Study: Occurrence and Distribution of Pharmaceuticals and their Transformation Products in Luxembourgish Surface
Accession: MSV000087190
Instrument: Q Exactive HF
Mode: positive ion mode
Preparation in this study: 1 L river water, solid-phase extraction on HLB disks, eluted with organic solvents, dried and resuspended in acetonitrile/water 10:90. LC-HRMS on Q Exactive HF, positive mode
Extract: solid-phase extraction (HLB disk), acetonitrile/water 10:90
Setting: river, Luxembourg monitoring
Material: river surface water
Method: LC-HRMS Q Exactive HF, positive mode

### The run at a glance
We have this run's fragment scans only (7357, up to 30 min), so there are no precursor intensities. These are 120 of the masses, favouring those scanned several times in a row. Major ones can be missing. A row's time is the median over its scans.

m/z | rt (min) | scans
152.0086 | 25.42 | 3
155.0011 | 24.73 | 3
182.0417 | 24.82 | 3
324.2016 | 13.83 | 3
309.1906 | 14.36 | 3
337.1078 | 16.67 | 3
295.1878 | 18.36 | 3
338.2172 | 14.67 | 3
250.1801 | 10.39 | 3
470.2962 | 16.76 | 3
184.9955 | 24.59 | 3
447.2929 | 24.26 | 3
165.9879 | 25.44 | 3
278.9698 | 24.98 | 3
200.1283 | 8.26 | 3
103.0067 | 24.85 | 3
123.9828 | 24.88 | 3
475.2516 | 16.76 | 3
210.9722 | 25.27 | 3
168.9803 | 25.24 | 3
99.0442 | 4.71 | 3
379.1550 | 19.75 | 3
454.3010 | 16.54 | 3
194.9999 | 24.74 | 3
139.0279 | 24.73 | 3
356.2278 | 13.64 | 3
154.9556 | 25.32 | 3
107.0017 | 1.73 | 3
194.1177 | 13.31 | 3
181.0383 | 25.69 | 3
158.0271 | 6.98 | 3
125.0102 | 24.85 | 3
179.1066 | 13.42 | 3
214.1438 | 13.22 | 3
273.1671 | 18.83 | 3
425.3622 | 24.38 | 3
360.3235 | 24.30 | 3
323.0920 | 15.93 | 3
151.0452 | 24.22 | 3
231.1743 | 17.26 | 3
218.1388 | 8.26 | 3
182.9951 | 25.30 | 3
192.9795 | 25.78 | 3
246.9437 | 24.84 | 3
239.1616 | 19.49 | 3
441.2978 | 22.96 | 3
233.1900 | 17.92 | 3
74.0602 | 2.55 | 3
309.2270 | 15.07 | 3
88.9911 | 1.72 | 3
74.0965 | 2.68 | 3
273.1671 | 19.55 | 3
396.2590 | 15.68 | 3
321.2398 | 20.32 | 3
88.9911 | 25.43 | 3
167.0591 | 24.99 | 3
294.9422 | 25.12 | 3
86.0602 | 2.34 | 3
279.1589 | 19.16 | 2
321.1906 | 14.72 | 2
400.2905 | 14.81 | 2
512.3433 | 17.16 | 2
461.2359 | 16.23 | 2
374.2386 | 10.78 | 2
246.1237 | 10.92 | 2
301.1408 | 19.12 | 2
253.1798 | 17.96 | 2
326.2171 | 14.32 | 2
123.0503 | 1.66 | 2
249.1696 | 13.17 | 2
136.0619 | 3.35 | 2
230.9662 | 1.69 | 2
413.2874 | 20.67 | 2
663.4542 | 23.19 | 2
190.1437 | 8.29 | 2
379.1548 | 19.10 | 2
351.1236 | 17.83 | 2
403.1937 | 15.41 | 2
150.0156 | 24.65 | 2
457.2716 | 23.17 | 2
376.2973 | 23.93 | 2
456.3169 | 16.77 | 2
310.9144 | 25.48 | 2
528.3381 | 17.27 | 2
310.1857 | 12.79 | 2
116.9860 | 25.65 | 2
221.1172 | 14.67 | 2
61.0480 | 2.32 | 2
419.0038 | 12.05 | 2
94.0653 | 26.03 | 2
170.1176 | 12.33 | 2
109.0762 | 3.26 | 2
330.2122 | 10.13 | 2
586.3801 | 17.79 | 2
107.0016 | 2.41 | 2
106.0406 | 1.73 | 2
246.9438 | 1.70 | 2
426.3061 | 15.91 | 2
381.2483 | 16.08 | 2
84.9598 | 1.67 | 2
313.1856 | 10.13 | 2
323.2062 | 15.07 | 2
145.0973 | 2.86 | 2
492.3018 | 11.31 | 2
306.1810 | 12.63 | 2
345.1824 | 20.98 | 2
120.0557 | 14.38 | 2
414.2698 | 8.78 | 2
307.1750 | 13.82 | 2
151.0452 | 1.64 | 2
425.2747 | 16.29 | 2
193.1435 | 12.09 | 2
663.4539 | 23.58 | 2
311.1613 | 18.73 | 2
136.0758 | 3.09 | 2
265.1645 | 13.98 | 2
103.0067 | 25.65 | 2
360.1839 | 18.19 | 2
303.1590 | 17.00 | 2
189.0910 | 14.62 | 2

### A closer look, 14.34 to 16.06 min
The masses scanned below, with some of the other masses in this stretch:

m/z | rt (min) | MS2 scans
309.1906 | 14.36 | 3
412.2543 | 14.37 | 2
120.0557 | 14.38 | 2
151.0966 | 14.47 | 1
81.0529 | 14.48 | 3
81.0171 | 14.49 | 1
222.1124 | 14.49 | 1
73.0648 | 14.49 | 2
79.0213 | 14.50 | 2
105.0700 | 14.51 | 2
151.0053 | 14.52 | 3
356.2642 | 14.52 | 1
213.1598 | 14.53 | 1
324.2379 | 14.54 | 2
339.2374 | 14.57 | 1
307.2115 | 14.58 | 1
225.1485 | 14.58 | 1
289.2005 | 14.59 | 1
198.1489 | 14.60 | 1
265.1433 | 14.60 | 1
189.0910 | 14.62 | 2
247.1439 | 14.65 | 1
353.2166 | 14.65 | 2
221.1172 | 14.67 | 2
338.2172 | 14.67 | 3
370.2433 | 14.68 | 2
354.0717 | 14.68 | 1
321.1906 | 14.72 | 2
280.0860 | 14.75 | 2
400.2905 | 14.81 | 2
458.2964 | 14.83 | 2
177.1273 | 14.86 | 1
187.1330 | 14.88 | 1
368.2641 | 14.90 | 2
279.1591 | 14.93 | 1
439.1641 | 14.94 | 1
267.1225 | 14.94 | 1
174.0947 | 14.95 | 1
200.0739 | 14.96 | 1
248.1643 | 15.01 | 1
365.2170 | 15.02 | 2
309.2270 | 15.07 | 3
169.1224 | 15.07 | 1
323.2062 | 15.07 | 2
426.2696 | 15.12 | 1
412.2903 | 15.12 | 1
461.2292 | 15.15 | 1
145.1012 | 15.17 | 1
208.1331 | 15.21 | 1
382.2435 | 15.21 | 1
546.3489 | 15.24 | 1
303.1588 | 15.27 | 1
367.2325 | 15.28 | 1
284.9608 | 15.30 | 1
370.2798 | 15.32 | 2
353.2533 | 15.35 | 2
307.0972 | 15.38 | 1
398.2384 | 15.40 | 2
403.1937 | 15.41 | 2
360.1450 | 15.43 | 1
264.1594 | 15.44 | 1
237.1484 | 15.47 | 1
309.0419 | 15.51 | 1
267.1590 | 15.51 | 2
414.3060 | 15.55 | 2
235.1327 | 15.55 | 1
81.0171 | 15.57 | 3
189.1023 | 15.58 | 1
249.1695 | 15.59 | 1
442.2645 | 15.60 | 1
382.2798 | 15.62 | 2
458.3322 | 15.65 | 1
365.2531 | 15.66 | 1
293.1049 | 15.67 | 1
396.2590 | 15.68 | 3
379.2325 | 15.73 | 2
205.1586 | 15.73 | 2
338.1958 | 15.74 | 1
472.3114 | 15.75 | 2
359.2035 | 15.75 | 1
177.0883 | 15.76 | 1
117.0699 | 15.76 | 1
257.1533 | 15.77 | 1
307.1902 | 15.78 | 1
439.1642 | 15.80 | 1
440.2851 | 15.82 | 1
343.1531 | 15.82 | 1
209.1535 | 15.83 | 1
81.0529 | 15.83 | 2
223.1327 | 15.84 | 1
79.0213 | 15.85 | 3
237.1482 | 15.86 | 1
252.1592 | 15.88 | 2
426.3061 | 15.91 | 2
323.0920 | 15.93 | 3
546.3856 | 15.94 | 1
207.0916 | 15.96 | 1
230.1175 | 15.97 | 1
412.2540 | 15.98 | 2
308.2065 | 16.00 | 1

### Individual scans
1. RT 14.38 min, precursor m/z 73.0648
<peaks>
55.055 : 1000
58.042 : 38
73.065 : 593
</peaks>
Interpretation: C4H9O+; most likely C4H8O as [M+H]+. No structure assigned. Class: Organooxygen compounds.
Ranked candidates for C4H8O [M+H]+:
  Butanone, CCC(C)=O (0.47)
  2-methylpropanal, CC(C)C=O (0.11)
  none of these (0.42)
Annotated peaks:
  55.055 = C4H7+ (loss of H2O)
  73.065 = C4H9O+ precursor

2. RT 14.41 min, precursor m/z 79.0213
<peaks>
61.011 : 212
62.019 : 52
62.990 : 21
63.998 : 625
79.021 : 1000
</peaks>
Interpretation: [M+H]+ of C2H6OS: Dimethyl sulfoxide, C[S+](C)[O-].
Ranked candidates for C2H6OS [M+H]+:
  Dimethyl sulfoxide, C[S+](C)[O-] (0.90)
  none of these (0.10)
Annotated peaks:
  61.011 = C2H5S+ (loss of H2O)
  79.021 = C2H7OS+ precursor

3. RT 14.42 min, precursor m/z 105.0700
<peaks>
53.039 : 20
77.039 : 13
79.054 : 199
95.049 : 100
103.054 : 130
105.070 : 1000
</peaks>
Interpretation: Ion formula C8H9+; adduct and structure open.

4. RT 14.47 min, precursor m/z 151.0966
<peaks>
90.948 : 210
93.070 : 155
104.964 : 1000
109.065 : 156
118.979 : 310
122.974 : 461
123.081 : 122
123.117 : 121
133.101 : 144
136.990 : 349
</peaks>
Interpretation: C6H15O4+; most likely C6H14O4 as [M+H]+. No structure assigned. Some main peaks are unassigned, so the spectrum may be mixed.

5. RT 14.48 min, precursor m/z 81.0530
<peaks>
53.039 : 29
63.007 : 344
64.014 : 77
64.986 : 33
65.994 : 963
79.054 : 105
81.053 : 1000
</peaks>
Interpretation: Ion formula probably C5H6N+. What was isolated is the M+1 isotope of that ion.

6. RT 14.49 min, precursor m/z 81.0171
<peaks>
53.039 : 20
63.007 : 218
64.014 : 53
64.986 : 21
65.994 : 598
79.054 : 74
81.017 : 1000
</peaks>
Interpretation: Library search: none. No formula scored well. Neutral losses: H2O to 63.007.

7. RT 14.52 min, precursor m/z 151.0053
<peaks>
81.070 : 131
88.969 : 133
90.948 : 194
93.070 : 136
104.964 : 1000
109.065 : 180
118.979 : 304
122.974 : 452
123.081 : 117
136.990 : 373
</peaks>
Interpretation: Likely inorganic or metal-containing ion.

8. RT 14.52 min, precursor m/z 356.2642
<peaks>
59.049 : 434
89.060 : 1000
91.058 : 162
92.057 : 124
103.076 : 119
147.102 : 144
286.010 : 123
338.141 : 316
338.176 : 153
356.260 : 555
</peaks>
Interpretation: C16H38NO7+; most likely C16H34O7 as [M+NH4]+. No structure assigned. Class: Organooxygen compounds.
Annotated peaks:
  59.049 = C3H7O+
  89.060 = C4H9O2+
  103.076 = C5H11O2+
  147.102 = C7H15O3+

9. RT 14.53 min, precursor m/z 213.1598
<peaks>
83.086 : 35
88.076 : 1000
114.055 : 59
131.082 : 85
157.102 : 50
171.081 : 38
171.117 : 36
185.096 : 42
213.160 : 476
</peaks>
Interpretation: Tentatively N-cyclohexylmorpholine-4-carboxamide, O=C(NC1CCCCC1)N1CCOCC1 (C11H20N2O2, [M+H]+).
Ranked candidates for C11H20N2O2 [M+H]+:
  N-cyclohexylmorpholine-4-carboxamide, O=C(NC1CCCCC1)N1CCOCC1 (0.53)
  none of these (0.47)
Annotated peaks:
  88.076 = C4H10NO+
  114.055 = C5H8NO2+ (loss of C6H13N)
  131.082 = C5H11N2O2+ (loss of C6H10)
  213.160 = C11H21N2O2+ precursor

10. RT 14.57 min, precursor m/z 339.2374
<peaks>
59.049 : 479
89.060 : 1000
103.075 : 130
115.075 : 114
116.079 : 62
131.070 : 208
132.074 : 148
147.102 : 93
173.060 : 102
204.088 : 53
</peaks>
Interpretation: Appears at about the same time as scan 8, and the two masses fit one molecule, C16H34O7, as [M+NH4]+ there and [M+H]+ here. So this ion is probably C16H35O7+.
Annotated peaks:
  59.049 = C3H7O+
  89.060 = C4H9O2+
  103.075 = C5H11O2+
  115.075 = C6H11O2+
  131.070 = C6H11O3+
  147.102 = C7H15O3+

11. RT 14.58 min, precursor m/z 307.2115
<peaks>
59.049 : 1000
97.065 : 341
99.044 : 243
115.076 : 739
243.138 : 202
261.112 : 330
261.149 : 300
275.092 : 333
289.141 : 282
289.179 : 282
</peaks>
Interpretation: Ion formula probably C15H31O6+.

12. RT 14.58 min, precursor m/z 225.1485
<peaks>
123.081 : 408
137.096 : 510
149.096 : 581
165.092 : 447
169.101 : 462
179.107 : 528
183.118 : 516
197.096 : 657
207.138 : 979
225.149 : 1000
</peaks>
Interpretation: C13H21O3+; most likely C13H20O3 as [M+H]+. No structure assigned.
Annotated peaks:
  123.081 = C8H11O+
  137.096 = C9H13O+ (loss of C4H8O2)
  149.096 = C10H13O+ (loss of C3H8O2)
  165.092 = C10H13O2+ (loss of C3H8O)
  179.107 = C11H15O2+ (loss of C2H6O)
  207.138 = C13H19O2+ (loss of H2O)
  225.149 = C13H21O3+ precursor

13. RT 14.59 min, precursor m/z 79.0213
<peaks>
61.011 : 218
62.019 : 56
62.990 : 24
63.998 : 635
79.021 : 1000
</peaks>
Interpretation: [M+H]+ of C2H6OS: Dimethyl sulfoxide, C[S+](C)[O-].
Ranked candidates for C2H6OS [M+H]+:
  Dimethyl sulfoxide, C[S+](C)[O-] (0.90)
  none of these (0.10)
Annotated peaks:
  61.011 = C2H5S+ (loss of H2O)
  79.021 = C2H7OS+ precursor

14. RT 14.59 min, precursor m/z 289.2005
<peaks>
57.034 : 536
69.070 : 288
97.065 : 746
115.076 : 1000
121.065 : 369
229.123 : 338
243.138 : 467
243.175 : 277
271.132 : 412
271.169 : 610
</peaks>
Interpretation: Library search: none. No formula scored well. By mass alone: 115.076 C6H11O2+, 97.065 C6H9O+, 69.070 C5H9+, 57.034 C3H5O+.

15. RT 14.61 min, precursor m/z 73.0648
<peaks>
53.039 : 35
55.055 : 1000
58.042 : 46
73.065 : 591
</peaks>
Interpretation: C4H9O+; most likely C4H8O as [M+H]+. No structure assigned.
Ranked candidates for C4H8O [M+H]+:
  Butanone, CCC(C)=O (0.47)
  2-methylpropanal, CC(C)C=O (0.11)
  none of these (0.42)
Annotated peaks:
  55.055 = C4H7+ (loss of H2O)
  73.065 = C4H9O+ precursor

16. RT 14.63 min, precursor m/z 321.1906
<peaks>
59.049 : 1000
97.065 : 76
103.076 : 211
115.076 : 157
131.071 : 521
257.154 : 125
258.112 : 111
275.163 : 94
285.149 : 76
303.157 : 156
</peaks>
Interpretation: Ion formula probably C15H29O7+. This ion alone may not settle the call.
Annotated peaks:
  59.049 = C3H7O+
  97.065 = C6H9O+
  103.076 = C5H11O2+
  115.076 = C6H11O2+
  131.071 = C6H11O3+

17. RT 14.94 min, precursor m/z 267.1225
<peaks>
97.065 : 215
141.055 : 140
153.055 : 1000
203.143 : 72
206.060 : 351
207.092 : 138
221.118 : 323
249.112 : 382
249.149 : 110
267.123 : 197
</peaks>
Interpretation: C14H19O5+; most likely C14H18O5 as [M+H]+. No structure assigned.
Annotated peaks:
  97.065 = C6H9O+
  141.055 = C7H9O3+
  153.055 = C8H9O3+
  221.118 = C13H17O3+ (loss of CH2O2)
  249.112 = C14H17O4+ (loss of H2O)
  267.123 = C14H19O5+ precursor

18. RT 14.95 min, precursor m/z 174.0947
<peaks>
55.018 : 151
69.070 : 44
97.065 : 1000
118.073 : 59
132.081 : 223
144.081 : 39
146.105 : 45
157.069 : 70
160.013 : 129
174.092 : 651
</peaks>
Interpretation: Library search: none. Ranked ion formulas (unconfirmed): C8H16NOS+, score 0.67. The first would be C8H15NOS as [M+H]+. Assuming C8H16NOS+: assigned product ions: 157.069 C8H13OS+, 97.065 C6H9O+, 69.070 C5H9+, 55.018 C3H3O+.

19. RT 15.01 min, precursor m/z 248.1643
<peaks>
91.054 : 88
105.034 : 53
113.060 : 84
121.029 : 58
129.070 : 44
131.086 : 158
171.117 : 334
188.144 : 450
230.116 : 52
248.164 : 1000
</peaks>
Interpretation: C15H22NO2+; most likely C15H21NO2 as [M+H]+. No structure assigned.
Annotated peaks:
  91.054 = C7H7+
  105.034 = C7H5O+
  113.060 = C6H9O2+
  121.029 = C7H5O2+
  129.070 = C10H9+
  131.086 = C10H11+
  171.117 = C13H15+ (loss of C2H7NO2)
  188.144 = C13H18N+ (loss of C2H4O2)
  248.164 = C15H22NO2+ precursor

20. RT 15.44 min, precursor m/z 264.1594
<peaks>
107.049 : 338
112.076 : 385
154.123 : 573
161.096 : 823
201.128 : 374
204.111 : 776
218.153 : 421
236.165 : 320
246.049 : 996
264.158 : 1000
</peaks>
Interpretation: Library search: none. No formula scored well. Neutral losses: CO to 236.165, CH2O2 to 218.153. By mass alone: 154.123 C9H16NO+, 112.076 C6H10NO+, 107.049 C7H7O+.

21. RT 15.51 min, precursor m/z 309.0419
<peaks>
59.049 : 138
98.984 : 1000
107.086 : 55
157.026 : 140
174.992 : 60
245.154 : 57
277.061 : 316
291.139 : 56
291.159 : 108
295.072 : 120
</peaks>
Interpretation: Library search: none. No formula scored well. By mass alone: 107.086 C8H11+, 59.049 C3H7O+.

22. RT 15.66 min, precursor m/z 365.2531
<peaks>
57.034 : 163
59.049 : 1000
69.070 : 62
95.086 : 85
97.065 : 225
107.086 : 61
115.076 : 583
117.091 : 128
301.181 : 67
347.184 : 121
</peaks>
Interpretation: C18H37O7+; most likely C18H36O7 as [M+H]+. No structure assigned.
Ranked candidates for C18H36O7 [M+H]+:
  CC(O)COC(C)COCC(C)OCC(C)OCC1COC(C)(C)O1 (0.05)
  CCC(=O)OCC(C)OCC(C)OCC(C)OCC(C)OCC(C)O (in silico) (0.05)
  none of these (0.90)
Annotated peaks:
  57.034 = C3H5O+
  59.049 = C3H7O+
  69.070 = C5H9+
  95.086 = C7H11+
  97.065 = C6H9O+
  107.086 = C8H11+
  115.076 = C6H11O2+
  117.091 = C6H13O2+

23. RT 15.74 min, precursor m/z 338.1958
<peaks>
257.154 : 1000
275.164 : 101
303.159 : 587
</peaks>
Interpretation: C18H28NO5+; most likely C18H24O5 as [M+NH4]+. No structure assigned.
Ranked candidates for C18H24O5 [M+NH4]+:
  Zearalanone, CC1CCCC(=O)CCCCCc2cc(O)cc(O)c2C(=O)O1 (0.16)
  none of these (0.84)
Annotated peaks:
  257.154 = C17H21O2+
  275.164 = C17H23O3+ (loss of CH5NO2)
  303.159 = C18H23O4+ (loss of H2O + NH3)

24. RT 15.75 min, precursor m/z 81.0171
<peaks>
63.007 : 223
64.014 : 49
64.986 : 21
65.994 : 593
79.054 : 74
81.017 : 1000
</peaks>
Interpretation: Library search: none. No formula scored well. Neutral losses: H2O to 63.007.

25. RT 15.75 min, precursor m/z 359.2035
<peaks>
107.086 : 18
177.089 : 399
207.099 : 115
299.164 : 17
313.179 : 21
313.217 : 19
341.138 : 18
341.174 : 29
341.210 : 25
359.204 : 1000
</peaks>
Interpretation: Ion formula C14H27N6O5+; adduct and structure open. Class: Organonitrogen compounds. A better scan would help confirm this.
Annotated peaks:
  107.086 = C8H11+
  177.089 = C7H9N6+
  359.204 = C14H27N6O5+ precursor

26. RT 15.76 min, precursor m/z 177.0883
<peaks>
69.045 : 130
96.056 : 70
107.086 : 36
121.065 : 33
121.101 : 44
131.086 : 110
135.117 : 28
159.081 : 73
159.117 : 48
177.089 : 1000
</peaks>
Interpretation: Ion formula probably C7H9N6+. This spectrum alone may not be enough to confirm it.

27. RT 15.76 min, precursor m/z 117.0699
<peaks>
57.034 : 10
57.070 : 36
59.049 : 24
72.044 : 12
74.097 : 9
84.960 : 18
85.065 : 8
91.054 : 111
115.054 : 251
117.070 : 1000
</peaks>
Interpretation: Ion formula C9H9+; adduct and structure open.

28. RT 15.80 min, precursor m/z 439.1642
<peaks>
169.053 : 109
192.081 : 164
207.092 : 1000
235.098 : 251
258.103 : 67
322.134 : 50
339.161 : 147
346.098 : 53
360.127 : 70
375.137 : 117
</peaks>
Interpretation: Tentatively CC(O)CCc1nc(Cl)c(CO)n1Cc1ccc(-c2ccccc2-c2nn[nH]n2)cc1 or a related isomer (C22H23ClN6O2, [M+H]+).
Ranked candidates for C22H23ClN6O2 [M+H]+:
  CC(O)CCc1nc(Cl)c(CO)n1Cc1ccc(-c2ccccc2-c2nn[nH]n2)cc1 (0.23)
  CCCC(O)c1nc(Cl)c(CO)n1Cc1ccc(-c2ccccc2-c2nn[nH]n2)cc1 (0.06)
  none of these (0.71)
Annotated peaks:
  169.053 = C8H10ClN2+
  192.081 = C14H10N+
  207.092 = C14H11N2+
  235.098 = C14H11N4+
  258.103 = C17H12N3+
  339.161 = C22H19N4+

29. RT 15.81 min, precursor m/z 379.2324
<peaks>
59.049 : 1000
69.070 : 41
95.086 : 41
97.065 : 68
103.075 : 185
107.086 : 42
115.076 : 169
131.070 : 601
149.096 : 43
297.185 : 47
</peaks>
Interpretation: Ion formula probably C18H35O8+. This ion alone may not settle the call.
Annotated peaks:
  59.049 = C3H7O+
  69.070 = C5H9+
  95.086 = C7H11+
  97.065 = C6H9O+
  103.075 = C5H11O2+
  107.086 = C8H11+
  115.076 = C6H11O2+
  131.070 = C6H11O3+
  149.096 = C10H13O+

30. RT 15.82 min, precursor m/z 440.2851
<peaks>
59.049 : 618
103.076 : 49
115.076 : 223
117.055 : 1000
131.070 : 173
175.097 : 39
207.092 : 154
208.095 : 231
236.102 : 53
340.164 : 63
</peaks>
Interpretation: C20H42NO9+; most likely C20H38O9 as [M+NH4]+. No structure assigned.
Annotated peaks:
  59.049 = C3H7O+
  103.076 = C5H11O2+
  115.076 = C6H11O2+
  117.055 = C5H9O3+
  131.070 = C6H11O3+

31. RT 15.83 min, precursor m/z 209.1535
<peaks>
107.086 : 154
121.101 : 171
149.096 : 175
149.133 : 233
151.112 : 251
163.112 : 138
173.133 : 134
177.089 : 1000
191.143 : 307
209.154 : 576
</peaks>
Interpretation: C13H21O2+; most likely C13H20O2 as [M+H]+. No structure assigned.
Ranked candidates for C13H20O2 [M+H]+:
  CC(=O)C=CC12OC1(C)CCCC2(C)C (0.06)
  hydroxy-beta-ionone, CC(=O)C=CC1=C(C)CC(O)CC1(C)C (0.04)
  none of these (0.90)
Annotated peaks:
  107.086 = C8H11+
  121.101 = C9H13+ (loss of C4H8O2)
  149.096 = C10H13O+ (loss of C3H8O)
  149.133 = C11H17+ (loss of C2H4O2)
  151.112 = C10H15O+ (loss of C3H6O)
  163.112 = C11H15O+ (loss of C2H6O)
  173.133 = C13H17+ (loss of 2 H2O)
  191.143 = C13H19O+ (loss of H2O)
  209.154 = C13H21O2+ precursor

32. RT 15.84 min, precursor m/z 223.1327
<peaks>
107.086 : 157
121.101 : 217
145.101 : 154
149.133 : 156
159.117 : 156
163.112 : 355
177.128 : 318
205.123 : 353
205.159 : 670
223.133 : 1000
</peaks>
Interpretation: Ion formula C13H19O3+; adduct and structure open.
Annotated peaks:
  107.086 = C8H11+
  121.101 = C9H13+
  145.101 = C11H13+ (loss of C2H6O3)
  149.133 = C11H17+ (loss of C2H2O3)
  159.117 = C12H15+ (loss of CH2O2 + H2O)
  163.112 = C11H15O+ (loss of C2H4O2)
  177.128 = C12H17O+ (loss of CH2O2)
  205.123 = C13H17O2+ (loss of H2O)
  223.133 = C13H19O3+ precursor

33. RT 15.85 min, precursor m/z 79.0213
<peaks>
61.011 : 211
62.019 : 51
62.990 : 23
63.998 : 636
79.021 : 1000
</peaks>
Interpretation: [M+H]+ of C2H6OS: Dimethyl sulfoxide, C[S+](C)[O-].
Ranked candidates for C2H6OS [M+H]+:
  Dimethyl sulfoxide, C[S+](C)[O-] (0.90)
  none of these (0.10)
Annotated peaks:
  61.011 = C2H5S+ (loss of H2O)
  79.021 = C2H7OS+ precursor

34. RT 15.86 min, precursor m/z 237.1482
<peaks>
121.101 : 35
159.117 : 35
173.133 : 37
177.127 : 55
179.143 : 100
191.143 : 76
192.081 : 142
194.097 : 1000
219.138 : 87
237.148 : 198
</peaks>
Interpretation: Ion formula C14H21O3+; adduct and structure open. A better scan would help confirm this. Some main peaks are unassigned, so the spectrum may be mixed.

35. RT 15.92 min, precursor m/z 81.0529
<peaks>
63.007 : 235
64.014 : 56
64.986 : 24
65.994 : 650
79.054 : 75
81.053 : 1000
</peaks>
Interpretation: Ion formula probably C5H6N+. What was isolated is the M+1 isotope of that ion.

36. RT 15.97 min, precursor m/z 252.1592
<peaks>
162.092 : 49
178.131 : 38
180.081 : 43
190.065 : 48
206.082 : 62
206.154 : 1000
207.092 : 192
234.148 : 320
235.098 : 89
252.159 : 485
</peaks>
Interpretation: C14H22NO3+; most likely C14H21NO3 as [M+H]+. No structure assigned.
Annotated peaks:
  162.092 = C10H12NO+ (loss of C4H10O2)
  206.154 = C13H20NO+ (loss of CH2O2)
  234.148 = C14H20NO2+ (loss of H2O)
  252.159 = C14H22NO3+ precursor

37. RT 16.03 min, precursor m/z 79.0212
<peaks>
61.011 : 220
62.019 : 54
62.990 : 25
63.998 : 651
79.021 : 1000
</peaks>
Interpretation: [M+H]+ of C2H6OS: Dimethyl sulfoxide, C[S+](C)[O-].
Ranked candidates for C2H6OS [M+H]+:
  Dimethyl sulfoxide, C[S+](C)[O-] (0.90)
  none of these (0.10)
Annotated peaks:
  61.011 = C2H5S+ (loss of H2O)
  79.021 = C2H7OS+ precursor

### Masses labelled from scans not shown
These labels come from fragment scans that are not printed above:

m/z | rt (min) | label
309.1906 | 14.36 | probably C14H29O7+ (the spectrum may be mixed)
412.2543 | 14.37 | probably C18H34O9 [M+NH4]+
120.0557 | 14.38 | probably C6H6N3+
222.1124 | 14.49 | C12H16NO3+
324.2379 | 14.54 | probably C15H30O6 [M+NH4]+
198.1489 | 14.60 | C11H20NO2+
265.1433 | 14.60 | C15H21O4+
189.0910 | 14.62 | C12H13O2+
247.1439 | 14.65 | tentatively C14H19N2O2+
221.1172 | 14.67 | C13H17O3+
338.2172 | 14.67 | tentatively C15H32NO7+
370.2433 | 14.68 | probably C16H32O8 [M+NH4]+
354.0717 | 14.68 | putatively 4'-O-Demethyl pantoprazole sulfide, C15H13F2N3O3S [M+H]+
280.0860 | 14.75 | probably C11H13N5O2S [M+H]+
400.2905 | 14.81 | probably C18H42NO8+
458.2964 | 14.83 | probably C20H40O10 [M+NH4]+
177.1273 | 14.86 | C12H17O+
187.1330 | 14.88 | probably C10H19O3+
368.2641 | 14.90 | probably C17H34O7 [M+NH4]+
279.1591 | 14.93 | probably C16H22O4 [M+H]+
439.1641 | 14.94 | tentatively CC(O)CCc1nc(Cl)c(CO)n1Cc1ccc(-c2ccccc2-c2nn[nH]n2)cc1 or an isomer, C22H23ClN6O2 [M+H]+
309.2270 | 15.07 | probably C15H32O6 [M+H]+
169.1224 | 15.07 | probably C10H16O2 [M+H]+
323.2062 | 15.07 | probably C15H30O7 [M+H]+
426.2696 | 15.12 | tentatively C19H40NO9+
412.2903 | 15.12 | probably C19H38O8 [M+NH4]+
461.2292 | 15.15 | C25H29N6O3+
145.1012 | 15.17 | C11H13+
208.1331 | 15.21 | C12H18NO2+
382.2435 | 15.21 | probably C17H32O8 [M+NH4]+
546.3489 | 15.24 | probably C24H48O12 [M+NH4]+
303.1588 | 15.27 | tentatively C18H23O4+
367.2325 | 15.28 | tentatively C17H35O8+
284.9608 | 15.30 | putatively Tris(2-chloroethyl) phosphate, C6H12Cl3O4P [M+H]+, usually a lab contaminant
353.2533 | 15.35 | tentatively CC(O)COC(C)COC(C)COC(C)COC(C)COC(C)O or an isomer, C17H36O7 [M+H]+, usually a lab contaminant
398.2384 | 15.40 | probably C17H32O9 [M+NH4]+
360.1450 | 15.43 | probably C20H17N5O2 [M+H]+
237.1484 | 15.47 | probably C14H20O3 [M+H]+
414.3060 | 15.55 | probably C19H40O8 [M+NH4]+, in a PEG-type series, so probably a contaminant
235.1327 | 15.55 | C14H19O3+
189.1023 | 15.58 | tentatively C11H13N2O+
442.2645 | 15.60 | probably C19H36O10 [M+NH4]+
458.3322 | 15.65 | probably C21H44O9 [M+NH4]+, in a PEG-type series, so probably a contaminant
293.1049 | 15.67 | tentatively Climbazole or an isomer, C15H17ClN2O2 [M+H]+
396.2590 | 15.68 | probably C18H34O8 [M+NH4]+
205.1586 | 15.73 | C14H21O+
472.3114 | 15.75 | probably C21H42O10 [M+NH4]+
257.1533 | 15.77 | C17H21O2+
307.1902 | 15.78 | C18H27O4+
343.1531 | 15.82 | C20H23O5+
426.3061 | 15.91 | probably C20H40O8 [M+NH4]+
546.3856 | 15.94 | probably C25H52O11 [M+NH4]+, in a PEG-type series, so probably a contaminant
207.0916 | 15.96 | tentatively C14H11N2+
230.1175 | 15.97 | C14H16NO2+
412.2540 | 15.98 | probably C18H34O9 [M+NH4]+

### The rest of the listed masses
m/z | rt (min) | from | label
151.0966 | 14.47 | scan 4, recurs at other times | probably C6H14O4 [M+H]+ (the spectrum may be mixed) (perhaps background, or a peak's tail)
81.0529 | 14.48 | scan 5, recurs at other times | perhaps an isotope peak of C5H6N+ (perhaps background, or a peak's tail)
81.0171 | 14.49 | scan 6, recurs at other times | unknown (perhaps background, or a peak's tail)
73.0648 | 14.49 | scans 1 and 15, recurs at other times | probably C4H8O [M+H]+ (perhaps background, or a peak's tail)
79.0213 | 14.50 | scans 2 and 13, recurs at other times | Dimethyl sulfoxide, C2H6OS [M+H]+, usually a lab contaminant (perhaps background, or a peak's tail)
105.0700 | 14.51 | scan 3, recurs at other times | probably C8H9+ (perhaps background, or a peak's tail)
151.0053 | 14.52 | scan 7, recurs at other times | probably an inorganic or metal-containing ion (perhaps background, or a peak's tail)
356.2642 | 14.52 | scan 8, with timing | probably [M+NH4]+ of the molecule that gives 339.2374 (C16H34O7)
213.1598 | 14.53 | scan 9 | tentatively N-cyclohexylmorpholine-4-carboxamide, C11H20N2O2 [M+H]+, usually a lab contaminant
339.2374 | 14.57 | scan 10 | probably C16H34O7 [M+H]+
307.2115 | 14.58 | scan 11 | tentatively C15H31O6+
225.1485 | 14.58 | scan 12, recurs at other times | probably C13H20O3 [M+H]+ (perhaps background, or a peak's tail)
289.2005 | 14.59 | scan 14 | unknown
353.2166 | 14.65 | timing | probably [M+H]+ of the molecule that gives 370.2433 (C16H32O8)
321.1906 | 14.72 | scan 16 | tentatively C15H29O7+
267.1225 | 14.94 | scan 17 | probably C14H18O5 [M+H]+
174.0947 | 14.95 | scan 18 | unknown
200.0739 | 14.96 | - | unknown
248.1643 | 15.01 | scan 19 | probably C15H21NO2 [M+H]+
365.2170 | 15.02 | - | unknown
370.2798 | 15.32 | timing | probably [M+NH4]+ of the molecule that gives 353.2533 (tentatively CC(O)COC(C)COC(C)COC(C)COC(C)COC(C)O or an isomer), usually a lab contaminant
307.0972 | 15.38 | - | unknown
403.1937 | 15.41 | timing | probably [M+Na]+ of the molecule that gives 398.2384 (C17H32O9)
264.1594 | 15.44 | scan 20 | unknown
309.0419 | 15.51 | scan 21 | unknown
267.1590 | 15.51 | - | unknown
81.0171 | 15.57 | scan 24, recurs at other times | unknown (perhaps background, or a peak's tail)
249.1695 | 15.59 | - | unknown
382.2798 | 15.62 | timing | probably [M+NH4]+ of the molecule that gives 365.2531 (C18H36O7)
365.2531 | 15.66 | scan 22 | probably C18H36O7 [M+H]+
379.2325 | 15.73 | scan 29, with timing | probably [M+H]+ of the molecule that gives 396.2590 (C18H34O8)
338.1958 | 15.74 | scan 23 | probably C18H24O5 [M+NH4]+
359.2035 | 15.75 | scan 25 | probably C14H27N6O5+
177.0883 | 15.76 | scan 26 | tentatively C7H9N6+
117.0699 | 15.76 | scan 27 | probably C9H9+
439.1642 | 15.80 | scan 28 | tentatively CC(O)CCc1nc(Cl)c(CO)n1Cc1ccc(-c2ccccc2-c2nn[nH]n2)cc1 or an isomer, C22H23ClN6O2 [M+H]+
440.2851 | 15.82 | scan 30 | probably C20H38O9 [M+NH4]+
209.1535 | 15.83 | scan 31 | probably C13H20O2 [M+H]+
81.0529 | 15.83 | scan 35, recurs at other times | perhaps an isotope peak of C5H6N+ (perhaps background, or a peak's tail)
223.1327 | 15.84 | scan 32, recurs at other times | C13H19O3+ (perhaps background, or a peak's tail)
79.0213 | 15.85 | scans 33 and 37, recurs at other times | Dimethyl sulfoxide, C2H6OS [M+H]+, usually a lab contaminant (perhaps background, or a peak's tail)
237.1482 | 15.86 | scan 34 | probably C14H21O3+ (the spectrum may be mixed)
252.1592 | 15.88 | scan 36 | probably C14H21NO3 [M+H]+
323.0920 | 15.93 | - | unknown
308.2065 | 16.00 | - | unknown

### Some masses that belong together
- At 14.57 min, 2 masses probably come from one molecule, C16H34O7: 339.2374 [M+H]+ and 356.2642 [M+NH4]+.
- At 14.68 min, 2 masses probably come from one molecule, C16H32O8: 370.2433 [M+NH4]+ and 353.2166 [M+H]+.
- At 15.35 min, 2 masses probably come from one molecule, tentatively CC(O)COC(C)COC(C)COC(C)COC(C)COC(C)O or an isomer (C17H36O7), usually a lab contaminant: 353.2533 [M+H]+ and 370.2798 [M+NH4]+.
- At 15.40 min, 2 masses probably come from one molecule, C17H32O9: 398.2384 [M+NH4]+ and 403.1937 [M+Na]+.
- At 15.66 min, 2 masses probably come from one molecule, C18H36O7: 365.2531 [M+H]+ and 382.2798 [M+NH4]+.
- At 15.68 min, 2 masses probably come from one molecule, C18H34O8: 396.2590 [M+NH4]+ and 379.2325 [M+H]+.